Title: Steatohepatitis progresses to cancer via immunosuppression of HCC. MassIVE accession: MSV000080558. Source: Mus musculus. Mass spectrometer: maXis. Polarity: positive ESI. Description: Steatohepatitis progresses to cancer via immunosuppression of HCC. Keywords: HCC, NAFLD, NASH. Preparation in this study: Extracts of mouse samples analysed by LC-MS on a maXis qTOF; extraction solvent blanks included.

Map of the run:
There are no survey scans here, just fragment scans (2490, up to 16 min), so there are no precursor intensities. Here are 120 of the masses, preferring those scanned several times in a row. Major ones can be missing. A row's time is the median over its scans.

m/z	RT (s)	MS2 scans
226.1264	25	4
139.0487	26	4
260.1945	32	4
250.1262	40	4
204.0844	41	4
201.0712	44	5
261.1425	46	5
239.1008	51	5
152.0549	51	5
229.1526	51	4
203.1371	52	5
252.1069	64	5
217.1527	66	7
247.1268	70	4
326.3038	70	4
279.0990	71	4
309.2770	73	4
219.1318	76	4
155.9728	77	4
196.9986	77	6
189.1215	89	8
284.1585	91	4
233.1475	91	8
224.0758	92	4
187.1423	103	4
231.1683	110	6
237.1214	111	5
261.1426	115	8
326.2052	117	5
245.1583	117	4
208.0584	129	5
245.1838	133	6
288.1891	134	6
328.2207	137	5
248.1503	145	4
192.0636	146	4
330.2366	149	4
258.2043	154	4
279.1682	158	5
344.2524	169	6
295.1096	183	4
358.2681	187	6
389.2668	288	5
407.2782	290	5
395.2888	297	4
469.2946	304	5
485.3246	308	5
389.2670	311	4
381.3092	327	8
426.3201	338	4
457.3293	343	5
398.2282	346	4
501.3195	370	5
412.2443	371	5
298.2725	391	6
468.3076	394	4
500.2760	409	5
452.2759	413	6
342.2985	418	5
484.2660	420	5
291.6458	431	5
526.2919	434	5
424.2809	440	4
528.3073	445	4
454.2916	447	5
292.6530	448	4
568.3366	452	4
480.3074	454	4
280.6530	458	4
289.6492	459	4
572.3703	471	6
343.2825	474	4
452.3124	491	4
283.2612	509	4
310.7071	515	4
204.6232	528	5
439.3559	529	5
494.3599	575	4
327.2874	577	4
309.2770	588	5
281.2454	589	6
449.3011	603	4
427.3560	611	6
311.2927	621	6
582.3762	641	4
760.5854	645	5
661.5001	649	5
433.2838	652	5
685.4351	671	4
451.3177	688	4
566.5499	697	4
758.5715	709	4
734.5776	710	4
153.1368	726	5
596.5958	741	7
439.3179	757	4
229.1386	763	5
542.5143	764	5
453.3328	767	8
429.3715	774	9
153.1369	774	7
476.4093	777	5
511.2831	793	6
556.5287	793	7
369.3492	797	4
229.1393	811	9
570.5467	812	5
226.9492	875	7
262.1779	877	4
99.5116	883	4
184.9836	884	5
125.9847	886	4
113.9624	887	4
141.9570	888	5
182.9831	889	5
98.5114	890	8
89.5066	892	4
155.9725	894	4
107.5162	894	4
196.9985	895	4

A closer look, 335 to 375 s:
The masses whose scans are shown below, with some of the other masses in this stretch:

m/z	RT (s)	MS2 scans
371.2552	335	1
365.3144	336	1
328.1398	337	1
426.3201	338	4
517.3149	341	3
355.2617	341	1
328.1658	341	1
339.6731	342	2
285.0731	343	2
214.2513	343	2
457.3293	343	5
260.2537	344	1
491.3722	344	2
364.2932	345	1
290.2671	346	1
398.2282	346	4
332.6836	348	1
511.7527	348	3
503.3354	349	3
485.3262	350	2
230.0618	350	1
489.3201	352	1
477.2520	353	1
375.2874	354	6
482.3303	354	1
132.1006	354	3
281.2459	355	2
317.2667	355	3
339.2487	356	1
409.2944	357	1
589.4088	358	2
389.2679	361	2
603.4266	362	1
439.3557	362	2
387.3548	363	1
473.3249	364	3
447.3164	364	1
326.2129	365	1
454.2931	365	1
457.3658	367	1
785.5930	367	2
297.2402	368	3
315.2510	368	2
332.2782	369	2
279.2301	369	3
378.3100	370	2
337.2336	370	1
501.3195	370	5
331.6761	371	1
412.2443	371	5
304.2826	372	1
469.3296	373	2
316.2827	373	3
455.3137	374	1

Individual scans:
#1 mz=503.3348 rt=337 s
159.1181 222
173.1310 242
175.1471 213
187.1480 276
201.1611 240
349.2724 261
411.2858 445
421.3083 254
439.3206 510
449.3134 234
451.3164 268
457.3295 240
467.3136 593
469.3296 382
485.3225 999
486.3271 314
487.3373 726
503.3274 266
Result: Ion formula C30H47O6+; adduct and structure open. Confidence 1.00.
Assigned peaks:
503.3274 = C30H47O6+ (precursor)
485.3225 = C30H45O5+
467.3136 = C30H43O4+
457.3295 = C29H45O4+
421.3083 = C29H41O2+
411.2858 = C27H39O3+
349.2724 = C22H37O3+
201.1611 = C15H21+
187.1480 = C14H19+
175.1471 = C13H19+
173.1310 = C13H17+

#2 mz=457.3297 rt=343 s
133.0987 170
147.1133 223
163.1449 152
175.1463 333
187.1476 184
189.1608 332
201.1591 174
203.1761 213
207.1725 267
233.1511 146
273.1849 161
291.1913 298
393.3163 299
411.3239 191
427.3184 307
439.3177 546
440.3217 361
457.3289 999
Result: Likely formula C29H44O4 ([M+H]+, ion C29H45O4+). Confidence 0.79.
Possible structures for C29H44O4 [M+H]+ (probability):
30-Norhederagenin, C=C1CCC2(C(=O)O)CCC3(C)C(=CCC4C5(C)CCC(O)C(C)(CO)C5CCC43C)C2C1 0.22
other 0.78
Assigned peaks:
457.3289 = C29H45O4+ (precursor)
440.3217 = C29H44O3+•
439.3177 = C29H43O3+
427.3184 = C28H43O3+
411.3239 = C28H43O2+
291.1913 = C18H27O3+
233.1511 = C15H21O2+
207.1725 = C14H23O+
189.1608 = C14H21+
187.1476 = C14H19+
175.1463 = C13H19+

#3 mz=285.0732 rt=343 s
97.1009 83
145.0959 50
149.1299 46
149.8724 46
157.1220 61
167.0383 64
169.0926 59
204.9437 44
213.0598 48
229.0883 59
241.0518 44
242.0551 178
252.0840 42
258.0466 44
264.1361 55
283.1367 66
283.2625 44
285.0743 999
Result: Ion formula C16H13O5+; adduct and structure open. A better scan would help confirm this.

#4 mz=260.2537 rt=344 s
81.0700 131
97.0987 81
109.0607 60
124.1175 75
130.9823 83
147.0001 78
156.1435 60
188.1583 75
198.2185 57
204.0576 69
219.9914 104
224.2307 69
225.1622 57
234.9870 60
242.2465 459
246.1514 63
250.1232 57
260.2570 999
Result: Losses from the precursor: 2 H2O to 224.2307.

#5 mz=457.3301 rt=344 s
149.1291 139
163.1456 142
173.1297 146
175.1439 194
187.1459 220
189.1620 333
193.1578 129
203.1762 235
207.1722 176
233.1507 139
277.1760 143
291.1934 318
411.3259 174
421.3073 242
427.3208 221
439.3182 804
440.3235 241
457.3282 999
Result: Likely formula C29H44O4 ([M+H]+, ion C29H45O4+). Confidence 0.81.
Possible structures for C29H44O4 [M+H]+ (probability):
30-Norhederagenin, C=C1CCC2(C(=O)O)CCC3(C)C(=CCC4C5(C)CCC(O)C(C)(CO)C5CCC43C)C2C1 0.22
other 0.78
Assigned peaks:
457.3282 = C29H45O4+ (precursor)
439.3182 = C29H43O3+
421.3073 = C29H41O2+
291.1934 = C18H27O3+
277.1760 = C17H25O3+
233.1507 = C15H21O2+
207.1722 = C14H23O+
203.1762 = C15H23+
193.1578 = C13H21O+
189.1620 = C14H21+
187.1459 = C14H19+
163.1456 = C12H19+

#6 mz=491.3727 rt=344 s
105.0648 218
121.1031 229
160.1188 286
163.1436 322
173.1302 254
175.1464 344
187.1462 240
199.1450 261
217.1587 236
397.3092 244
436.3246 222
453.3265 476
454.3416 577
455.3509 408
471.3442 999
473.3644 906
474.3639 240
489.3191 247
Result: Ion formula C30H51O5+; adduct and structure open.

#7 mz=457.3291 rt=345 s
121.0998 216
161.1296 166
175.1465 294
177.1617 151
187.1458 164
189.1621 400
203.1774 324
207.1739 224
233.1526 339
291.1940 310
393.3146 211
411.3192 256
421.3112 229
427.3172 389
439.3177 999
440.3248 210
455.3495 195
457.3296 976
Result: Ion formula C29H45O4+; adduct and structure open. Confidence 1.00.
Assigned peaks:
457.3296 = C29H45O4+ (precursor)
440.3248 = C29H44O3+•
439.3177 = C29H43O3+
427.3172 = C28H43O3+
393.3146 = C28H41O+
291.1940 = C18H27O3+
233.1526 = C15H21O2+
207.1739 = C14H23O+
203.1774 = C15H23+
189.1621 = C14H21+
187.1458 = C14H19+
177.1617 = C13H21+
175.1465 = C13H19+
121.0998 = C9H13+

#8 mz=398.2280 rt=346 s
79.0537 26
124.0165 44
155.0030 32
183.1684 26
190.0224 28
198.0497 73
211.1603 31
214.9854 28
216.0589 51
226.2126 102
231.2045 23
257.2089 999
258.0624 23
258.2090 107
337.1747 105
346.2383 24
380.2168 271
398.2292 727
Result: LPE 12:0, C17H36NO7P, [M+H]+; lysophosphatidylethanolamine by its class-specific fragments.
Assigned peaks:
398.2292 = C17H37NO7P+ (precursor)
380.2168 = C17H35NO6P+
337.1747 = C15H30O6P+
257.2089 = C15H29O3+
198.0497 = C5H13NO5P+

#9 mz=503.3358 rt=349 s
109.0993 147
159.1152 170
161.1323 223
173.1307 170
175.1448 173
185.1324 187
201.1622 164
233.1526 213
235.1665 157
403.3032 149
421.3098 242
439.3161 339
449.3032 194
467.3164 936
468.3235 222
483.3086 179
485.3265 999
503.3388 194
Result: Likely formula C30H46O6 ([M+H]+, ion C30H47O6+).

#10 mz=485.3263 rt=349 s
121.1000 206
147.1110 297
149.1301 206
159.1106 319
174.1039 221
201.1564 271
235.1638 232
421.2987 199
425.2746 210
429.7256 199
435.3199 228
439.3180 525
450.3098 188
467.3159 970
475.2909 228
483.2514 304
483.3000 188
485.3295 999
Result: Losses from the precursor: H2O to 467.3159, CH2O2 to 439.3180. Fragments with one fitting formula: 147.1110 C6H15N2O2+, 121.1000 C9H13+.

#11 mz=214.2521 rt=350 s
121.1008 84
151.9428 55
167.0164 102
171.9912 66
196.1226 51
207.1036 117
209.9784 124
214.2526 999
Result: Ion formula C14H32N+; adduct and structure open.

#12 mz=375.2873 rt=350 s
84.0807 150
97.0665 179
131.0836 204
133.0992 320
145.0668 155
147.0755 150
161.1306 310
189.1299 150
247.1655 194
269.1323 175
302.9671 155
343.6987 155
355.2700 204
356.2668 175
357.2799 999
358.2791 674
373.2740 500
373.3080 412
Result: Fragments with one fitting formula: 161.1306 C12H17+, 84.0807 C5H10N+. Often a marker: 84.0807 (lysine or pipecolate immonium); isomers are possible.

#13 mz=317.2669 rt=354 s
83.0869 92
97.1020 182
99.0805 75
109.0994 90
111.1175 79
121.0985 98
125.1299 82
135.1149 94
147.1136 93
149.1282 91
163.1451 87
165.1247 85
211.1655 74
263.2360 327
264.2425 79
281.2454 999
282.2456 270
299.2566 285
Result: Ion formula C18H37O4+; adduct and structure open. A better scan would help confirm this. Confidence 0.97.
Possible structures for C18H36O4 [M+H]+ (probability):
9,10-Dihydroxystearic acid, CCCCCCCCC(O)C(O)CCCCCCCC(=O)O 0.23
9,12-dihydroxy stearic acid, CCCCCCC(O)CCC(O)CCCCCCCC(=O)O 0.05
15,16-Dihydroxyoctadecanoic acid, CCC(O)C(O)CCCCCCCCCCCCCC(=O)O 0.05
10,11-dihydroxy stearic acid, CCCCCCCC(O)C(O)CCCCCCCCC(=O)O 0.05
4,14-dihydroxy-octadecanoic acid, CCCCC(O)CCCCCCCCCC(O)CCC(=O)O 0.03
other 0.59
Assigned peaks:
299.2566 = C18H35O3+
281.2454 = C18H33O2+
263.2360 = C18H31O+
135.1149 = C10H15+
109.0994 = C8H13+
99.0805 = C6H11O+

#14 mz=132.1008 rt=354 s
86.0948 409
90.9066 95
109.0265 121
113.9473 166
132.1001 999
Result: Likely formula C6H13NO2 ([M+H]+, ion C6H14NO2+). Confidence 0.85. Class: Carboxylic acids and derivatives.
Possible structures for C6H13NO2 [M+H]+ (probability):
Isoleucine, CCC(C)C(N)C(=O)O 0.27
Leucine, CC(C)CC(N)C(=O)O 0.04
other 0.69
Assigned peaks:
132.1001 = C6H14NO2+ (precursor)
86.0948 = C5H12N+

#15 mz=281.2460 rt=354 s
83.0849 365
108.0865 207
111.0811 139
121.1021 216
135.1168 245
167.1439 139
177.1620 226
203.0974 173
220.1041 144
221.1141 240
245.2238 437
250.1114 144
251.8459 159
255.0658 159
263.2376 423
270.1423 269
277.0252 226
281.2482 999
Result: Losses from the precursor: 2 H2O to 245.2238. Fragments with one fitting formula: 135.1168 C10H15+, 83.0849 C6H11+.

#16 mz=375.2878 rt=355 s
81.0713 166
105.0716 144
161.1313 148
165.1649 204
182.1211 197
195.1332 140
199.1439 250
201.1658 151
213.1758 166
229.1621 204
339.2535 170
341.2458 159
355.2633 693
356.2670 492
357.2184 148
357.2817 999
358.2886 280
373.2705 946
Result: Best ion formula, uncertain: C24H39O3+.

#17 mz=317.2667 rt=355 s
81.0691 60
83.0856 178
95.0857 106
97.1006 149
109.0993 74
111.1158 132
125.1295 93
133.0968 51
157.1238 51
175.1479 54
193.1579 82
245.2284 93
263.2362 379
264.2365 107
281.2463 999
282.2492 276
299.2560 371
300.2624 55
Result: Likely formula C18H36O4 ([M+H]+, ion C18H37O4+). Confidence 0.98. Class: Fatty Acyls.
Possible structures for C18H36O4 [M+H]+ (probability):
9,10-Dihydroxystearic acid, CCCCCCCCC(O)C(O)CCCCCCCC(=O)O 0.11
10,13-dihydroxyoctadecanoic acid, CCCCCC(O)CCC(O)CCCCCCCCC(=O)O 0.08
8,11-dihydroxyoctadecanoic acid, CCCCCCCC(O)CCC(O)CCCCCCC(=O)O 0.06
10,12-dihydroxyoctadecanoic acid, CCCCCCC(O)CC(O)CCCCCCCCC(=O)O 0.06
9,12-dihydroxy stearic acid, CCCCCCC(O)CCC(O)CCCCCCCC(=O)O 0.05
other 0.64
Assigned peaks:
299.2560 = C18H35O3+
281.2463 = C18H33O2+
263.2362 = C18H31O+
111.1158 = C8H15+
109.0993 = C8H13+
97.1006 = C7H13+
95.0857 = C7H11+
83.0856 = C6H11+
81.0691 = C6H9+

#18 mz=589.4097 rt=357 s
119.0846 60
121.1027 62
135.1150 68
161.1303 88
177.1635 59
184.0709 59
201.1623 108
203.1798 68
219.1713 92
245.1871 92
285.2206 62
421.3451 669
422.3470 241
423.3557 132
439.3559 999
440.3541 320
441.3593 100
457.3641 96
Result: Likely formula C35H56O7 ([M+H]+, ion C35H57O7+). Confidence 0.74.
Assigned peaks:
457.3641 = C30H49O3+
439.3559 = C30H47O2+
423.3557 = C30H47O+
421.3451 = C30H45O+
285.2206 = C20H29O+
245.1871 = C17H25O+
219.1713 = C15H23O+
201.1623 = C15H21+
177.1635 = C13H21+
161.1303 = C12H17+
135.1150 = C10H15+
119.0846 = C9H11+

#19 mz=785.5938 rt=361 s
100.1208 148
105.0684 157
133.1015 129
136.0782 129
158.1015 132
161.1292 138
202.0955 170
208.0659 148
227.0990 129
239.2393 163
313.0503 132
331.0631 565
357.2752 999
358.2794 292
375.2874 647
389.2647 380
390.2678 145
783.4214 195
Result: Ion formula C48H81O8+; adduct and structure open. A better scan would help confirm this.

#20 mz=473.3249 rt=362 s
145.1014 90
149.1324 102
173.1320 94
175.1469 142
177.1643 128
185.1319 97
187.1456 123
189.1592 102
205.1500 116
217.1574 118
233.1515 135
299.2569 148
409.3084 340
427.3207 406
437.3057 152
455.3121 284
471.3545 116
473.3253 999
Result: Likely formula C29H44O5 ([M+H]+, ion C29H45O5+).

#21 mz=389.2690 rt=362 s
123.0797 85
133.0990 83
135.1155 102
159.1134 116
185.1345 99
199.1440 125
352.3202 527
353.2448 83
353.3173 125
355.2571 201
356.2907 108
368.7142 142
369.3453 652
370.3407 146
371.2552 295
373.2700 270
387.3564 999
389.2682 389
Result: Ion formula C24H37O4+; adduct and structure open. A better scan would help confirm this. Much of the strong signal is not assigned to this ion.

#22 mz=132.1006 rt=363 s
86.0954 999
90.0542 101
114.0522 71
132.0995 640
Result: Likely formula C6H13NO2 ([M+H]+, ion C6H14NO2+). Confidence 0.84. Class: Carboxylic acids and derivatives.
Possible structures for C6H13NO2 [M+H]+ (probability):
Isoleucine, CCC(C)C(N)C(=O)O 0.17
Leucine, CC(C)CC(N)C(=O)O 0.04
other 0.79
Assigned peaks:
132.0995 = C6H14NO2+ (precursor)
90.0542 = C3H8NO2+
86.0954 = C5H12N+

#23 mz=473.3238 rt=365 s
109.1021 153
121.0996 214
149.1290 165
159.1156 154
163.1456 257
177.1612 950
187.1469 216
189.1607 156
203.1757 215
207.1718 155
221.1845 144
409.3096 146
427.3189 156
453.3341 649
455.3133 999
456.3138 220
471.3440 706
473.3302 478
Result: Ion formula C29H45O5+; adduct and structure open. Confidence 0.99.
Assigned peaks:
455.3133 = C29H43O4+
427.3189 = C28H43O3+
409.3096 = C28H41O2+
207.1718 = C14H23O+
187.1469 = C14H19+
177.1612 = C13H21+
163.1456 = C12H19+
159.1156 = C12H15+
121.0996 = C9H13+

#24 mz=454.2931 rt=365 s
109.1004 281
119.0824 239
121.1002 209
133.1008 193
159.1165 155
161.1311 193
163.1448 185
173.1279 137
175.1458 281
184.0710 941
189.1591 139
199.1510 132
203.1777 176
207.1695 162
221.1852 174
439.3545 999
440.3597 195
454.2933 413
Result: Fragments with one fitting formula: 161.1311 C12H17+, 159.1165 C12H15+, 133.1008 C10H13+, 121.1002 C9H13+, 109.1004 C8H13+.

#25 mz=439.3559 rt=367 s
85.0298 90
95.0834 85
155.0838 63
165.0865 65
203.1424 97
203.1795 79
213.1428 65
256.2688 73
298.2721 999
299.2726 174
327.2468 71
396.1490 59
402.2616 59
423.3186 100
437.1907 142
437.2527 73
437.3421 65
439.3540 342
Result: Best ion formula, uncertain: C30H47O2+. Much of the strong signal is not assigned to this ion.

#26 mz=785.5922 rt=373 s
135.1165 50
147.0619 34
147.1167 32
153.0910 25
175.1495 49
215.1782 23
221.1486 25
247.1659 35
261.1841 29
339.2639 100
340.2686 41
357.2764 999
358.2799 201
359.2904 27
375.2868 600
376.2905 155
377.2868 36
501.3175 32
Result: Ion formula C48H81O8+; adduct and structure open. Confidence 1.00. Class: Steroids and steroid derivatives.
Assigned peaks:
375.2868 = C24H39O3+
357.2764 = C24H37O2+
339.2639 = C24H35O+
135.1165 = C10H15+

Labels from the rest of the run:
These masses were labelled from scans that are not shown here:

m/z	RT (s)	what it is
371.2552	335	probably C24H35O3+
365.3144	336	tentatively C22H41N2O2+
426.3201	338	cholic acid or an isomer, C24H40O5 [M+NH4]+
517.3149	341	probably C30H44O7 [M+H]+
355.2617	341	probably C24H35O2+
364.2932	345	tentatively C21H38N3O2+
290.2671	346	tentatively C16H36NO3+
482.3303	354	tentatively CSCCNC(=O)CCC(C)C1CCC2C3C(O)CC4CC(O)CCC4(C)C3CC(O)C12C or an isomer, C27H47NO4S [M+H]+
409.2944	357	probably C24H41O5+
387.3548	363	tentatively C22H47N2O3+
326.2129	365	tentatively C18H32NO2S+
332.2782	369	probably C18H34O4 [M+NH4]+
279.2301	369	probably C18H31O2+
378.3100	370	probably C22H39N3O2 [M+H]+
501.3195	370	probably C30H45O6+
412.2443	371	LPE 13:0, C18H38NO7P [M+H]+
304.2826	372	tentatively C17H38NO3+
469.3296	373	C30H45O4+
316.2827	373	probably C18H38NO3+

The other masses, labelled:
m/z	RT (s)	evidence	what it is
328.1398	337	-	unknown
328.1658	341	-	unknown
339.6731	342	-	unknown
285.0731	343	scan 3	probably C16H13O5+
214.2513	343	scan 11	probably C14H32N+
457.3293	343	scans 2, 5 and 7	probably C29H44O4 [M+H]+
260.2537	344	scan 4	unknown
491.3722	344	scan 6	probably C30H51O5+
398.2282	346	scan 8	LPE 12:0, C17H36NO7P [M+H]+
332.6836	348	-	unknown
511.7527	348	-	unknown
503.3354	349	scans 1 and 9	probably C30H46O6 [M+H]+
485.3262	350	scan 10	unknown
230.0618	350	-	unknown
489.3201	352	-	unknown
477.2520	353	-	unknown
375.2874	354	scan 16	tentatively C24H39O3+
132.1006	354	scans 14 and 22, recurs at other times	probably C6H13NO2 [M+H]+ (perhaps background, or a peak's tail)
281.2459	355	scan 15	unknown
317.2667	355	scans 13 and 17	probably C18H36O4 [M+H]+
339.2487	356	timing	probably [M+Na]+ of the molecule that gives 317.2667 (C18H36O4)
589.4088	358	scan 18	probably C35H56O7 [M+H]+
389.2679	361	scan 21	probably C24H37O4+ (the spectrum may be mixed)
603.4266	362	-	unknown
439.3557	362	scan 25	tentatively C30H47O2+ (the spectrum may be mixed)
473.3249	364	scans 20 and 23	probably C29H44O5 [M+H]+
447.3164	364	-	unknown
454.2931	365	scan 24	unknown
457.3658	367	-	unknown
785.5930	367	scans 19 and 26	probably C48H81O8+
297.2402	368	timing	probably [M+H-H2O]+ of the molecule that gives 332.2782 (C18H34O4)
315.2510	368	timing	probably [M+H]+ of the molecule that gives 332.2782 (C18H34O4)
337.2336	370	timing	probably [M+Na]+ of the molecule that gives 332.2782 (C18H34O4)
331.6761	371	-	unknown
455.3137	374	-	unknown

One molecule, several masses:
- At 355 s, 2 masses probably come from one molecule, C18H36O4: 317.2667 [M+H]+ and 339.2487 [M+Na]+.
- At 369 s, 4 masses probably come from one molecule, C18H34O4: 332.2782 [M+NH4]+, 315.2510 [M+H]+, 337.2336 [M+Na]+ and 297.2402 [M+H-H2O]+.